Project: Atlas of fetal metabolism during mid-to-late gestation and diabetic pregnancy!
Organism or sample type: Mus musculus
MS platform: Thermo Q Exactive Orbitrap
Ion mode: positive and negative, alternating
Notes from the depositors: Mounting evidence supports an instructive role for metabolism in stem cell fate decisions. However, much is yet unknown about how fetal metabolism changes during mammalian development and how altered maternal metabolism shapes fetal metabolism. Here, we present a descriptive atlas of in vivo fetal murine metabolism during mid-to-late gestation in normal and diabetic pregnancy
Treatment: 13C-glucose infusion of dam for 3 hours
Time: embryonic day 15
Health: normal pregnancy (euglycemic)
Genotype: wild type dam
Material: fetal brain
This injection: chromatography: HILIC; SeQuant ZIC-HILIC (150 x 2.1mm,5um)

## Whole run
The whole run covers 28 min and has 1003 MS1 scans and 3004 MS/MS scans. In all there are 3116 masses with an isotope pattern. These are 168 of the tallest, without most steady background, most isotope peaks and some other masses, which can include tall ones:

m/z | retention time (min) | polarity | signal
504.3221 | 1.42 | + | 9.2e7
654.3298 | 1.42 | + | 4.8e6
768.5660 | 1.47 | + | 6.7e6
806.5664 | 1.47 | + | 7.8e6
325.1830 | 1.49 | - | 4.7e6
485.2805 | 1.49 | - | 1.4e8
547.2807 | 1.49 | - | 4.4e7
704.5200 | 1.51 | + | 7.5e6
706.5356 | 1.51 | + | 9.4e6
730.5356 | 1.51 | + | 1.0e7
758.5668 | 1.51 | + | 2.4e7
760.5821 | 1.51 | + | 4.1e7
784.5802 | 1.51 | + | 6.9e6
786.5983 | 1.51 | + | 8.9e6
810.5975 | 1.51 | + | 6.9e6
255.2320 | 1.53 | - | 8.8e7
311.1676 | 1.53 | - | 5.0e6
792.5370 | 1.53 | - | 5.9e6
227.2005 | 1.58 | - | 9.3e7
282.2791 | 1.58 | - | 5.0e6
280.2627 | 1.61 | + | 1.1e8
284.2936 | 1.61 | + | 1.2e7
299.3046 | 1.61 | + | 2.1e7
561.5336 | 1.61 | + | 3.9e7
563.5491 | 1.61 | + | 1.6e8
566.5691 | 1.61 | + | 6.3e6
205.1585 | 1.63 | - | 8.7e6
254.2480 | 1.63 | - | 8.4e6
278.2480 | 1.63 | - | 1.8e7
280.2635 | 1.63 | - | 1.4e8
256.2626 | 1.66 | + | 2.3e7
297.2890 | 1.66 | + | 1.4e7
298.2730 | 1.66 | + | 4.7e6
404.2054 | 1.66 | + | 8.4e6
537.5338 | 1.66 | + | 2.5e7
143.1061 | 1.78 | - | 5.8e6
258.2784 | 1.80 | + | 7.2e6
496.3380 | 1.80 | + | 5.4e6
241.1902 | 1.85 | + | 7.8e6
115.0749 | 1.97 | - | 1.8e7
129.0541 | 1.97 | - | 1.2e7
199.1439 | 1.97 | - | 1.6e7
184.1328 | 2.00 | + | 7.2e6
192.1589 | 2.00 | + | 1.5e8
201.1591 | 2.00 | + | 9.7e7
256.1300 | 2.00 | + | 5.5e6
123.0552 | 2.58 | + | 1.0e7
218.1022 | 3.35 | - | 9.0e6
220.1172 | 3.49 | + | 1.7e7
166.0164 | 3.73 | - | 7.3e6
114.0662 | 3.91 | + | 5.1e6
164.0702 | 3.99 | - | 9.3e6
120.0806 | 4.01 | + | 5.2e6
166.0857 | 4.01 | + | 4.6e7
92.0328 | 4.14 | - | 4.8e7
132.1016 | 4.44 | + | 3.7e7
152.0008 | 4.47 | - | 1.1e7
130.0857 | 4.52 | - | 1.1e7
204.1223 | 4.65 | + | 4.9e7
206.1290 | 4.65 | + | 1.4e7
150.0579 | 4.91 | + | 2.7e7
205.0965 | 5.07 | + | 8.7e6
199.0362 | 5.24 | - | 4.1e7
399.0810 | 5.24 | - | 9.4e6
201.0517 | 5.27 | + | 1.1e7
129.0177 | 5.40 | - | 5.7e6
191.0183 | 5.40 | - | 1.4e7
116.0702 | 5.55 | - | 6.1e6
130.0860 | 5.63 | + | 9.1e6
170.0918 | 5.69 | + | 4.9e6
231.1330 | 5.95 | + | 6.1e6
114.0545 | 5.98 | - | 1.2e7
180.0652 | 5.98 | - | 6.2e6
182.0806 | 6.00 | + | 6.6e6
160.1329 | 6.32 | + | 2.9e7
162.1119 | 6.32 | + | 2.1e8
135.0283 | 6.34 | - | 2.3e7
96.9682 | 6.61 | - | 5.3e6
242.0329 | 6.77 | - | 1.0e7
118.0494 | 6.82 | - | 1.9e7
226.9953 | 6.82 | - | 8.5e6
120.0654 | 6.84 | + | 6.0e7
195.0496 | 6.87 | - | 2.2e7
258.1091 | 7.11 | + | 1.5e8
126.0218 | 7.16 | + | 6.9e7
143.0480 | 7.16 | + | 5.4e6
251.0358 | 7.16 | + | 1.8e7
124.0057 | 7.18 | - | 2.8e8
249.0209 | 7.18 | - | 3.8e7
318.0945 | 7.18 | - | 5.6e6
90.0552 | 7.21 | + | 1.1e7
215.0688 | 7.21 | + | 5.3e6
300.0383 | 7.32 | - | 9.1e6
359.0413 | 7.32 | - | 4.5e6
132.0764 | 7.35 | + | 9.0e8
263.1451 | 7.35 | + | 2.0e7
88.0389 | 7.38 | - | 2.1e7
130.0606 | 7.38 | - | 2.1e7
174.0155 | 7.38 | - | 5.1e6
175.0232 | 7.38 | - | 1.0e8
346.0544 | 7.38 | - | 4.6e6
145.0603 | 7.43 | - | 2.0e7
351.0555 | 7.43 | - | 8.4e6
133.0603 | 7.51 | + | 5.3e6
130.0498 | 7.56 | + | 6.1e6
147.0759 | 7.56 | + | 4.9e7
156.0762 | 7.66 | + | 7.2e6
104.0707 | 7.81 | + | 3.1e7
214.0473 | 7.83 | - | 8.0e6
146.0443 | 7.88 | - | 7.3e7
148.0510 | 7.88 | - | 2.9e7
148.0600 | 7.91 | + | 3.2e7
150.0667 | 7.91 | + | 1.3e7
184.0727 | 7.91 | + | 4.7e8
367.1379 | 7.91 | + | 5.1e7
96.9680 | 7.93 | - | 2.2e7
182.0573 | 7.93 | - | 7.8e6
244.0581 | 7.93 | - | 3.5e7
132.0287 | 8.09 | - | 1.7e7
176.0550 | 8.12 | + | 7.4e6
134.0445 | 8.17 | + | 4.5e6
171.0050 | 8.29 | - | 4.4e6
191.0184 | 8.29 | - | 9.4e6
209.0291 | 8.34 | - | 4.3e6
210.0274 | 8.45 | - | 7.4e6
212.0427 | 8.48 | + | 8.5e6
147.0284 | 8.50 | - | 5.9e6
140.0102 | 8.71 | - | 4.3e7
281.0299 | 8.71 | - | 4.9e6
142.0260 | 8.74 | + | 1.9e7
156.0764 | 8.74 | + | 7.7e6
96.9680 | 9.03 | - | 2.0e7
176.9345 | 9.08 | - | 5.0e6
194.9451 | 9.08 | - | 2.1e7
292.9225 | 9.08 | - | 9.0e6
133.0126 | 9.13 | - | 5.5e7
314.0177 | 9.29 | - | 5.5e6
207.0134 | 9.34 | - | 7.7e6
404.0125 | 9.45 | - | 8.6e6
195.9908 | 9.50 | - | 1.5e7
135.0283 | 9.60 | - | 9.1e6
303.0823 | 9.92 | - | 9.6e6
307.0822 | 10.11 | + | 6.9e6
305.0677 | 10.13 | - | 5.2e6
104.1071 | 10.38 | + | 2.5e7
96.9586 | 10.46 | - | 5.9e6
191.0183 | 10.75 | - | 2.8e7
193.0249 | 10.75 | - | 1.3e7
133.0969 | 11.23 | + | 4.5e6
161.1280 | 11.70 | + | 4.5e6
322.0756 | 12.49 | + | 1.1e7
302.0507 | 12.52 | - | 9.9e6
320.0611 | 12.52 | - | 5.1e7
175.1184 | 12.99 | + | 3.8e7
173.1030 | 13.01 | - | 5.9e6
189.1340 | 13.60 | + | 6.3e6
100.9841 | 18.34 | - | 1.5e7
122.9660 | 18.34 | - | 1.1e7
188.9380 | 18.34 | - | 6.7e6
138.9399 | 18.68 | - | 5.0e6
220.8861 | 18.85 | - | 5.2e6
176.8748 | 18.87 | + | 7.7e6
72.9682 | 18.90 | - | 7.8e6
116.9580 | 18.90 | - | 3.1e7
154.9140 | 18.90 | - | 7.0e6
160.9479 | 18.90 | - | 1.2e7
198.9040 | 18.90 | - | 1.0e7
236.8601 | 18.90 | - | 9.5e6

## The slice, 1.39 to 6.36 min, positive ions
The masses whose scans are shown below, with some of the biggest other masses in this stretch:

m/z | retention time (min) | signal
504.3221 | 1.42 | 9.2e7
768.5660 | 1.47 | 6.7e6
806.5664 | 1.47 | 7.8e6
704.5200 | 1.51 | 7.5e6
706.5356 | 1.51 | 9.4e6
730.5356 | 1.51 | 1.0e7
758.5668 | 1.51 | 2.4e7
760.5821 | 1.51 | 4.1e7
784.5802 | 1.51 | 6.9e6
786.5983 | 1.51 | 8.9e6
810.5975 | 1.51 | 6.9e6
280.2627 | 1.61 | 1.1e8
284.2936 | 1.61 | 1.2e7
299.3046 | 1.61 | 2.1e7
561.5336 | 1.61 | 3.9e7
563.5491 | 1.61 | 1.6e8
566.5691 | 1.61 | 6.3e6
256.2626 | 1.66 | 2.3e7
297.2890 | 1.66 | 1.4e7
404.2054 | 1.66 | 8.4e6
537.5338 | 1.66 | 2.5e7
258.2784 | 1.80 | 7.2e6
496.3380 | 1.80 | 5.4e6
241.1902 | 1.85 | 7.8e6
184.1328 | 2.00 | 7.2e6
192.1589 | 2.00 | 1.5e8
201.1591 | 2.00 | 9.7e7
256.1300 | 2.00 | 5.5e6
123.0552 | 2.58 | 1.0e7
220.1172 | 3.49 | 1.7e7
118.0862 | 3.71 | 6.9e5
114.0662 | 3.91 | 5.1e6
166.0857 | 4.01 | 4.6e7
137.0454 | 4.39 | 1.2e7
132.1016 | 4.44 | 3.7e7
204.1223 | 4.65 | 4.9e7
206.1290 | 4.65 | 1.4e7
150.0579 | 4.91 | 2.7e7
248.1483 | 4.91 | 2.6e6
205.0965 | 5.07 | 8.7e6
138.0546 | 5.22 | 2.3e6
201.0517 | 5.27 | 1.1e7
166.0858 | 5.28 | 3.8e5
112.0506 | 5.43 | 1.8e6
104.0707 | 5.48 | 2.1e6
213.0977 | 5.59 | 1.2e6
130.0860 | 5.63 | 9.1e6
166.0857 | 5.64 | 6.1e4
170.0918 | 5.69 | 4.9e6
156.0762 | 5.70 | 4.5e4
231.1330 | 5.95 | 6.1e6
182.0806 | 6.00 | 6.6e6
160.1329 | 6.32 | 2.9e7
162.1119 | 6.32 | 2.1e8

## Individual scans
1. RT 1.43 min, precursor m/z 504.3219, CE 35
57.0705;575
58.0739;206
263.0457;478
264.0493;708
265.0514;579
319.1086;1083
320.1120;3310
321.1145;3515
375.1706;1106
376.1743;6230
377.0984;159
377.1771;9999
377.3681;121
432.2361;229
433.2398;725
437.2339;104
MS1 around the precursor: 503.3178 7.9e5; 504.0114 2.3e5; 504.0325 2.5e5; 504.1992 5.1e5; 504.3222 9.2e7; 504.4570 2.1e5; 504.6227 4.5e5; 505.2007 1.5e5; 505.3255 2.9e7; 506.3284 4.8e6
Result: Best ion formula, uncertain: C29H47NO4P+. Another ion of the same compound would help confirm this.

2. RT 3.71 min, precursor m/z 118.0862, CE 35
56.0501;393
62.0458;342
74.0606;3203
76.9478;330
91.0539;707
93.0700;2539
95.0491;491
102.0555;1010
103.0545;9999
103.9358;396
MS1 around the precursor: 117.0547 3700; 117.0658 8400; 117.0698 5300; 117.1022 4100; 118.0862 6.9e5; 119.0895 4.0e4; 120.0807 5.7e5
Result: Ion formula C5H12NO2+; adduct and structure open. Some main peaks are unassigned, so the spectrum may be mixed.

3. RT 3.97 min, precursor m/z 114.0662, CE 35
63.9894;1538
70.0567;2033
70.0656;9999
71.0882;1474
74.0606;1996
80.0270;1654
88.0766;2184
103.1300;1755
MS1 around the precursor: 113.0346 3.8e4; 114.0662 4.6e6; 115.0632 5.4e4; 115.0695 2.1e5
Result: Ion formula C4H8N3O+; adduct and structure open. This scan alone may not settle the call.

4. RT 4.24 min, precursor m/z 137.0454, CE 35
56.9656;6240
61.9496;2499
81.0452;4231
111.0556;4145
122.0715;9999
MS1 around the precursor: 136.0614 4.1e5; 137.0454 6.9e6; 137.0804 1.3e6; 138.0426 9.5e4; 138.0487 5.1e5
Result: Best ion formula, uncertain: C5H5N4O+. This scan alone may not settle the call. Some main peaks are unassigned, so the spectrum may be mixed.

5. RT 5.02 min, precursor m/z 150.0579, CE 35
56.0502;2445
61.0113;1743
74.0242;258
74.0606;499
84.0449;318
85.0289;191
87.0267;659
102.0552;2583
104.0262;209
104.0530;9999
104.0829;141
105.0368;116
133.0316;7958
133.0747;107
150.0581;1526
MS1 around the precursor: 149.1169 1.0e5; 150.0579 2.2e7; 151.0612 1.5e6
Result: C5H11NO2S, seen as [M+H]+. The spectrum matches Methionine, CSCCC(N)C(=O)O (MSI level 2).
Annotated peaks:
- 150.0581 = C5H12NO2S+ precursor
- 133.0316 = C5H9O2S+ (NH3 lost)
- 105.0368 = C4H9OS+ (CH3NO lost)
- 104.0530 = C4H10NS+ (CH2O2 lost)
- 102.0552 = C4H8NO2+ (CH4S lost)
- 87.0267 = C4H7S+ (CH5NO2 lost)
- 85.0289 = C4H5O2+
- 84.0449 = C4H6NO+
- 74.0606 = C3H8NO+ (C2H4OS lost)
- 74.0242 = C2H4NO2+ (C3H8S lost)
- 61.0113 = C2H5S+ (C3H7NO2 lost)
- 56.0502 = C3H6N+ (C2H6O2S lost)

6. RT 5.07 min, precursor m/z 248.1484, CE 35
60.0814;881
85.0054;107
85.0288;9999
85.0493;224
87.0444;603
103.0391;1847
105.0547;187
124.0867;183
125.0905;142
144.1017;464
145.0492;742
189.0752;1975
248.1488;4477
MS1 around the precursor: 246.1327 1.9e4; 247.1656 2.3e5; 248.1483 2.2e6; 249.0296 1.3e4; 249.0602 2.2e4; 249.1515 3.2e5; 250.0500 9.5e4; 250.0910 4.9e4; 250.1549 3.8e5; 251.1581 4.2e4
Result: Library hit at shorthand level: CAR 4:0;O | C11H21NO5 | [M+H]+.
Annotated peaks:
- 248.1488 = C11H22NO5+ precursor
- 189.0752 = C8H13O5+ (C3H9N lost)
- 144.1017 = C7H14NO2+
- 103.0391 = C4H7O3+
- 85.0288 = C4H5O2+
- 60.0814 = C3H10N+

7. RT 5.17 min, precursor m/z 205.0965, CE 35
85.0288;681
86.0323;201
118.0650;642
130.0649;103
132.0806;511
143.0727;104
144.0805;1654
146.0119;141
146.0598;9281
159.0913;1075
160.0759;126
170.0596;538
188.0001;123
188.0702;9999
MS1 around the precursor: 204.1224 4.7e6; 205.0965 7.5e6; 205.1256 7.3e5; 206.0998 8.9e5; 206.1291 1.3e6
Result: C11H12N2O2, seen as [M+H]+. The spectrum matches Tryptophan, NC(Cc1c[nH]c2ccccc12)C(=O)O (MSI level 2). The isomer O=C(O)CNCc1c[nH]c2ccccc12 fits about as well.
Annotated peaks:
- 188.0702 = C11H10NO2+ (NH3 lost)
- 170.0596 = C11H8NO+ (H2O + NH3 lost)
- 160.0759 = C10H10NO+ (CH3NO lost)
- 159.0913 = C10H11N2+ (CH2O2 lost)
- 146.0598 = C9H8NO+ (C2H5NO lost)
- 144.0805 = C10H10N+ (CH3NO2 lost)
- 132.0806 = C9H10N+ (C2H3NO2 lost)
- 130.0649 = C9H8N+ (C2H5NO2 lost)
- 118.0650 = C8H8N+ (C3H5NO2 lost)

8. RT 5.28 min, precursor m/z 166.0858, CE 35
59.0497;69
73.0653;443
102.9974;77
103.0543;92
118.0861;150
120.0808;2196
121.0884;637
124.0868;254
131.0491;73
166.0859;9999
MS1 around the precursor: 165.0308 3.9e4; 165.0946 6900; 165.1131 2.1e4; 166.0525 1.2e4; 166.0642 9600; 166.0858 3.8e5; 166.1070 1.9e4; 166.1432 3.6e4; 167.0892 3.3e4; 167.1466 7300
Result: Ion C9H12NO2+, likely [M+H]+ of C9H11NO2; structure open. (p = 0.94).
Annotated peaks:
- 166.0859 = C9H12NO2+ precursor
- 121.0884 = C8H11N+•
- 120.0808 = C8H10N+ (CH2O2 lost)
- 103.0543 = C8H7+ (CH5NO2 lost)
- 73.0653 = C4H9O+ (C5H3NO lost)
Ranked candidates:
- 2-(4-aminophenyl)propanoic acid, CC(C(=O)O)c1ccc(N)cc1 as [M+H]+, p=0.24
- Phenylalanine, NC(Cc1ccccc1)C(=O)O as [M+H]+, p=0.14
- Cinnamic acid, O=C(O)C=Cc1ccccc1 as [M+NH4]+, p=0.04
- something else, p=0.58

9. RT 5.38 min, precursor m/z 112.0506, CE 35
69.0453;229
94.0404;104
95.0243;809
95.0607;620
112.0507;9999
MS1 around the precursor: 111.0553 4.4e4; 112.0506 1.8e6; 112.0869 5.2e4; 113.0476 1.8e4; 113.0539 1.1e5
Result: Likely Cytosine, N=c1ccnc(O)[nH]1 (C4H5N3O, [M+H]+). (p = 0.78). Likely class: Diazines.
Annotated peaks:
- 112.0507 = C4H6N3O+ precursor
- 95.0243 = C4H3N2O+ (NH3 lost)
- 94.0404 = C4H4N3+ (H2O lost)
- 69.0453 = C3H5N2+ (HNCO lost)
Ranked candidates for C4H5N3O [M+H]+:
- Cytosine, N=c1ccnc(O)[nH]1, p=0.78
- something else, p=0.22

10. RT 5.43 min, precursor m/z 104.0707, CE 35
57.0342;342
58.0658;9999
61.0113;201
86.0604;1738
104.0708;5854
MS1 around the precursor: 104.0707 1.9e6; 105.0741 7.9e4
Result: Likely 3-aminoisobutanoic acid, CC(CN)C(=O)O (C4H9NO2, [M+H]+). (p = 0.70).
Annotated peaks:
- 104.0708 = C4H10NO2+ precursor
- 86.0604 = C4H8NO+ (H2O lost)
- 58.0658 = C3H8N+ (CH2O2 lost)
Ranked candidates for C4H9NO2 [M+H]+:
- 3-aminoisobutanoic acid, CC(CN)C(=O)O, p=0.70
- something else, p=0.30

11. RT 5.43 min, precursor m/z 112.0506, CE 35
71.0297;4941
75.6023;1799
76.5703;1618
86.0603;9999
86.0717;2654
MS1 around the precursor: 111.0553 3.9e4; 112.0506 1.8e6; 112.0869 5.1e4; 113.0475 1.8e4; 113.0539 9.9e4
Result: Ion formula C4H6N3O+; adduct and structure open. This scan alone may not settle the call. Some main peaks are unassigned, so the spectrum may be mixed.

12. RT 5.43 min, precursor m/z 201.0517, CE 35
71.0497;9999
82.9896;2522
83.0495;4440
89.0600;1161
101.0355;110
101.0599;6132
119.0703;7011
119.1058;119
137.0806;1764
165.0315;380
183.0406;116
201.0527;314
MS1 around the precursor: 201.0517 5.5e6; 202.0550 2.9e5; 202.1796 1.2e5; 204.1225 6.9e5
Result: Likely OCC(CO)(CO)COP(O)O (C5H13O6P, [M+H]+). (p = 0.72).
Annotated peaks:
- 201.0527 = C5H14O6P+ precursor
- 119.0703 = C5H11O3+ (*CC(CO)(CO)CO)
- 101.0599 = C5H9O2+
- 89.0600 = C4H9O2+
- 83.0495 = C5H7O+
- 82.9896 = H4O3P+
- 71.0497 = C4H7O+
Ranked candidates for C5H13O6P [M+H]+:
- OCC(CO)(CO)COP(O)O, p=0.72
- something else, p=0.28

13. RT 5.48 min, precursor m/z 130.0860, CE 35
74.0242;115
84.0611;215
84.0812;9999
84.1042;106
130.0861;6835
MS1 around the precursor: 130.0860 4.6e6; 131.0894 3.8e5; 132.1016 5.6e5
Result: Ion C6H12NO2+, likely [M+H]+ of C6H11NO2; structure open. (p = 0.77).
Annotated peaks:
- 130.0861 = C6H12NO2+ precursor
- 84.0812 = C5H10N+ (CH2O2 lost)
Ranked candidates for C6H11NO2 [M+H]+:
- cycloleucine, NC1(C(=O)O)CCCC1, p=0.11
- Pipecolic acid, O=C(O)C1CCCCN1, p=0.04
- something else, p=0.85

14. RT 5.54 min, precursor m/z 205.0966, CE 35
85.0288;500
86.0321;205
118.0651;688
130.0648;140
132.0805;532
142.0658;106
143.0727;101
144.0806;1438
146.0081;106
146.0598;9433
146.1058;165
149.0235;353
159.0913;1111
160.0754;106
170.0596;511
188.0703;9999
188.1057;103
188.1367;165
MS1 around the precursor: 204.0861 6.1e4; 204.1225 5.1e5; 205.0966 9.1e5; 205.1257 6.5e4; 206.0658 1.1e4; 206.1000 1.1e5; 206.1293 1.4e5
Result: Tryptophan, C11H12N2O2, [M+H]+, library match (level 2). SMILES c1cccc2[nH]cc(CC(N)C(=O)O)c12 The isomer O=C(O)CNCc1c[nH]c2ccccc12 fits about as well. Class: Organoheterocyclic compounds > Indoles and derivatives.
Annotated peaks:
- 188.0703 = C11H10NO2+ (NH3 lost)
- 170.0596 = C11H8NO+ (H2O + NH3 lost)
- 160.0754 = C10H10NO+ (CH3NO lost)
- 159.0913 = C10H11N2+ (CH2O2 lost)
- 146.0598 = C9H8NO+ (C2H5NO lost)
- 144.0806 = C10H10N+ (CH3NO2 lost)
- 142.0658 = C10H8N+ (CH5NO2 lost)
- 132.0805 = C9H10N+ (C2H3NO2 lost)
- 130.0648 = C9H8N+ (C2H5NO2 lost)
- 118.0651 = C8H8N+ (C3H5NO2 lost)

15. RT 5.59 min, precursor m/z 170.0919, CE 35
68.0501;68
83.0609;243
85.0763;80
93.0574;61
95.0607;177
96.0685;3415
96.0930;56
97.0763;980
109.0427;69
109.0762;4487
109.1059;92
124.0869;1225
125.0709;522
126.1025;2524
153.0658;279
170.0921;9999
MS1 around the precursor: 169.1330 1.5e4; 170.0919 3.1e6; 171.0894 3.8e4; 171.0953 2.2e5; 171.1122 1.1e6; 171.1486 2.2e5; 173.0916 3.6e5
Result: Level 2: 3-methylhistidine | C7H11N3O2 | [M+H]+ | n1(C)cncc1CC(N)C(=O)O The isomer 1-Methyl-L-histidine (Cn1cnc(CC(N)C(=O)O)c1) fits about as well. Class: Organic acids and derivatives / Carboxylic acids and derivatives.
Annotated peaks:
- 170.0921 = C7H12N3O2+ precursor
- 153.0658 = C7H9N2O2+ (NH3 lost)
- 126.1025 = C6H12N3+ (CO2 lost)
- 125.0709 = C6H9N2O+ (CH3NO lost)
- 124.0869 = C6H10N3+ (CH2O2 lost)
- 109.0762 = C6H9N2+ (CH3NO2 lost)
- 97.0763 = C5H9N2+ (C2H3NO2 lost)
- 95.0607 = C5H7N2+ (C2H5NO2 lost)
- 85.0763 = C4H9N2+ (C3H3NO2 lost)
- 83.0609 = C4H7N2+ (C3H5NO2 lost)
- 68.0501 = C4H6N+

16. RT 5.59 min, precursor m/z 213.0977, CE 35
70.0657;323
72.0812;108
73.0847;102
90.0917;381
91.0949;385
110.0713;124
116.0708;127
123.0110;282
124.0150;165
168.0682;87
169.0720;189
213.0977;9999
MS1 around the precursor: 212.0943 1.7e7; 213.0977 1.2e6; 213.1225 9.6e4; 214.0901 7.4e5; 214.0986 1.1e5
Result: Ion formula C7H18NO4S+; adduct and structure open. (p = 0.98) Likely class: Organic sulfonic acids and derivatives. The selected precursor is its M+1 isotope peak.

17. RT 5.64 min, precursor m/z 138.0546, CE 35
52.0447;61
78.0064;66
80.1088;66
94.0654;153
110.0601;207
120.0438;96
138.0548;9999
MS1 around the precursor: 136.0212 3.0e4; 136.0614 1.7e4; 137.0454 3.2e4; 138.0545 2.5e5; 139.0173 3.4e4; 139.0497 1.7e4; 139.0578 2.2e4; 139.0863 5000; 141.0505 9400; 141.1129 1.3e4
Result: Ion formula C7H8NO2+; adduct and structure open. (p = 1.00).
Annotated peaks:
- 138.0548 = C7H8NO2+ precursor
- 120.0438 = C7H6NO+ (H2O lost)
- 110.0601 = C6H8NO+ (CO lost)
- 94.0654 = C6H8N+ (CO2 lost)

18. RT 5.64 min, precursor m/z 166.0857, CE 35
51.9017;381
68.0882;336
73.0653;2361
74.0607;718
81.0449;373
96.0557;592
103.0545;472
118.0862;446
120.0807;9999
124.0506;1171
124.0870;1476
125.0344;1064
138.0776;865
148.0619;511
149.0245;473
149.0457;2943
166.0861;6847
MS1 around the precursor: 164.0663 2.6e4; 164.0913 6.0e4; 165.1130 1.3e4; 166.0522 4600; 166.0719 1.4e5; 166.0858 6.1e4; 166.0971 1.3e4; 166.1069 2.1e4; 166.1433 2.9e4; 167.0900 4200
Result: Ion C9H12NO2+, likely [M+H]+ of C9H11NO2; structure open. (p = 0.85) The spectrum may be mixed.
Annotated peaks:
- 166.0861 = C9H12NO2+ precursor
- 120.0807 = C8H10N+ (CH2O2 lost)
- 103.0545 = C8H7+ (CH5NO2 lost)
- 74.0607 = C3H8NO+ (C6H4O lost)
- 73.0653 = C4H9O+ (C5H3NO lost)
Ranked candidates for C9H11NO2 [M+H]+:
- Phenylalanine, NC(Cc1ccccc1)C(=O)O, p=0.14
- 2,3,5,6-tetrahydro-1H-indole-2-carboxylic acid, O=C(O)C1CC2=CCCC=C2N1, p=0.04
- 2,3,4,5-tetrahydro-1H-indole-2-carboxylic acid, O=C(O)C1CC2=C(C=CCC2)N1, p=0.03
- something else, p=0.79

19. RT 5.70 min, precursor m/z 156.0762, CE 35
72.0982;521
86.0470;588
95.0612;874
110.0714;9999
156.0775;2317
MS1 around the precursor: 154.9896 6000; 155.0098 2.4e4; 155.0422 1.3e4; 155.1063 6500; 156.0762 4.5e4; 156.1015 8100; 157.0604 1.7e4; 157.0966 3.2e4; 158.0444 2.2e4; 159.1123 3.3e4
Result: Ion C6H10N3O2+, likely [M+H]+ of C6H9N3O2; structure open. (p = 0.77).
Annotated peaks:
- 156.0775 = C6H10N3O2+ precursor
- 110.0714 = C5H8N3+ (CH2O2 lost)
- 95.0612 = C5H7N2+ (CH3NO2 lost)
Ranked candidates for C6H9N3O2 [M+H]+:
- histidine, NC(Cc1c[nH]cn1)C(=O)O, p=0.38
- Cc1ncc(N)n1CC(=O)O (in silico), p=0.04
- 3-(1-Pyrazolyl)-alanine, NC(Cn1cccn1)C(=O)O, p=0.03
- something else, p=0.55

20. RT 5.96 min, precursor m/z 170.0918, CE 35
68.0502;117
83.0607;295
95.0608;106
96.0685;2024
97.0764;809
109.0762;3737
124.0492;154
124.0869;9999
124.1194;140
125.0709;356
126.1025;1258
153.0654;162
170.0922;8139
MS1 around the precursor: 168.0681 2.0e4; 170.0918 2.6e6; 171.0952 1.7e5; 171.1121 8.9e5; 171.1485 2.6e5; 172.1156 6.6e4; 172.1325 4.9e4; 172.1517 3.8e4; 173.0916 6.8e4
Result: Putatively 3-methylhistidine (C7H11N3O2, [M+H]+): Cn1cncc1CC(N)C(=O)O. Compound class: Organic acids and derivatives / Carboxylic acids and derivatives.
Annotated peaks:
- 170.0922 = C7H12N3O2+ precursor
- 153.0654 = C7H9N2O2+ (NH3 lost)
- 126.1025 = C6H12N3+ (CO2 lost)
- 125.0709 = C6H9N2O+ (CH3NO lost)
- 124.0869 = C6H10N3+ (CH2O2 lost)
- 109.0762 = C6H9N2+ (CH3NO2 lost)
- 97.0764 = C5H9N2+ (*Cc1cncn1C)
- 95.0608 = C5H7N2+ (*Cc1cncn1C)
- 83.0607 = C4H7N2+ (*c1cncn1C)
- 68.0502 = C4H6N+

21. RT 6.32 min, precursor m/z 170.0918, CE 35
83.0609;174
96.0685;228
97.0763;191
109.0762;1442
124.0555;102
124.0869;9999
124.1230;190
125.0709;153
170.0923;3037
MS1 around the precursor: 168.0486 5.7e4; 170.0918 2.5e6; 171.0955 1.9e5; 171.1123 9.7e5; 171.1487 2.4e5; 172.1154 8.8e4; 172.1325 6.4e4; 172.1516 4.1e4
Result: Likely 1-Methyl-L-histidine, Cn1cnc(CC(N)C(=O)O)c1 (C7H11N3O2, [M+H]+). (p = 0.79). Likely class: Carboxylic acids and derivatives.
Annotated peaks:
- 170.0923 = C7H12N3O2+ precursor
- 124.0869 = C6H10N3+ (CH2O2 lost)
- 109.0762 = C6H9N2+ (CH3NO2 lost)
Ranked candidates for C7H11N3O2 [M+H]+:
- 1-Methyl-L-histidine, Cn1cnc(CC(N)C(=O)O)c1, p=0.79
- 3-methylhistidine, Cn1cncc1CC(N)C(=O)O, p=0.04
- something else, p=0.17

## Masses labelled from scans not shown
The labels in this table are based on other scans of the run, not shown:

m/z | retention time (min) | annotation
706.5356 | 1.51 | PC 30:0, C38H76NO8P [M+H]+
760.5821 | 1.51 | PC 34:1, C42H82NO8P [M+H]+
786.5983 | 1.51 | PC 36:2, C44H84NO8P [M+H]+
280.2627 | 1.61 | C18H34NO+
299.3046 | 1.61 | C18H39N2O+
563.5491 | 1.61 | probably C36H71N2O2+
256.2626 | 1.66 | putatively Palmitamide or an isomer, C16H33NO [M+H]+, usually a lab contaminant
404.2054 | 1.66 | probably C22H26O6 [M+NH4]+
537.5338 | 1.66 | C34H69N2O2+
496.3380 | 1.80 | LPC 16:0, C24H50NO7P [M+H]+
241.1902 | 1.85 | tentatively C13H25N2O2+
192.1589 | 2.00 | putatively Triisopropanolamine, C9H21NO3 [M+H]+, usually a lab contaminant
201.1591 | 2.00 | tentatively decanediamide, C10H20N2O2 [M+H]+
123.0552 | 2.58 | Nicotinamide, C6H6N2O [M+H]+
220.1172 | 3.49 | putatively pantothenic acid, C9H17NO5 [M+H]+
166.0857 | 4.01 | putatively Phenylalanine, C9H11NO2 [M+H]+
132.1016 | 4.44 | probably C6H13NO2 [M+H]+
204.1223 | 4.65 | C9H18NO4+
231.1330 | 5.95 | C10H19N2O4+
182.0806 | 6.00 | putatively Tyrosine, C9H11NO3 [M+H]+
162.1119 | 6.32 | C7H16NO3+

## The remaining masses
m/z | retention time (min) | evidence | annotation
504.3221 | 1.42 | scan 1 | tentatively C29H47NO4P+
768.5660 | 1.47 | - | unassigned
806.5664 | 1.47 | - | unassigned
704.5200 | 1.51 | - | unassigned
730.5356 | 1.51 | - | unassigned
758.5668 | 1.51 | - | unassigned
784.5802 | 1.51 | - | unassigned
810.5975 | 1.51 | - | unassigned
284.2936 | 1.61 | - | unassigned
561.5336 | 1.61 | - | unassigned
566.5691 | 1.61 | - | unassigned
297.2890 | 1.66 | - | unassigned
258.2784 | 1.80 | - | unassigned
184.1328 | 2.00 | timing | probably [M+H-NH3]+ of the molecule that gives 201.1591 (tentatively decanediamide)
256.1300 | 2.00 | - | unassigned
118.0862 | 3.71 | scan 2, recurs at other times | probably C5H12NO2+ (the spectrum may be mixed) (perhaps background, or a peak's tail)
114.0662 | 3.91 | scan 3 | probably C4H8N3O+
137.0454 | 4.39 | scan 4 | tentatively C5H5N4O+ (the spectrum may be mixed)
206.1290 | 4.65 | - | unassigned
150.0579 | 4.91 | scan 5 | putatively Methionine, C5H11NO2S [M+H]+
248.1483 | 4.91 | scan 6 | putatively CAR 4:0;O, C11H21NO5 [M+H]+
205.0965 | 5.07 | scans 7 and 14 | putatively Tryptophan or an isomer, C11H12N2O2 [M+H]+
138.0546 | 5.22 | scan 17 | C7H8NO2+
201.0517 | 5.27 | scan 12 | likely OCC(CO)(CO)COP(O)O, C5H13O6P [M+H]+, usually a lab contaminant
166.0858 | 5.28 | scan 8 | probably C9H11NO2 [M+H]+
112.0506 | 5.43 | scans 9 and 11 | likely Cytosine, C4H5N3O [M+H]+
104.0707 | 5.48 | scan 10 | likely 3-aminoisobutanoic acid, C4H9NO2 [M+H]+
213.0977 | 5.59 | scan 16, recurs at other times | perhaps an isotope peak of C7H18NO4S+ (perhaps background, or a peak's tail)
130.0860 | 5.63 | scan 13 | probably C6H11NO2 [M+H]+
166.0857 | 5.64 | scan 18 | probably C9H11NO2 [M+H]+ (the spectrum may be mixed)
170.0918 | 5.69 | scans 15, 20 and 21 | putatively 3-methylhistidine or an isomer, C7H11N3O2 [M+H]+
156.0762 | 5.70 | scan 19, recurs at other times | probably C6H9N3O2 [M+H]+ (perhaps background, or a peak's tail)
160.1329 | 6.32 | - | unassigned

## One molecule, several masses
- At 2.00 min, 2 masses probably come from one molecule, tentatively decanediamide (C10H20N2O2): 201.1591 [M+H]+ and 184.1328 [M+H-NH3]+.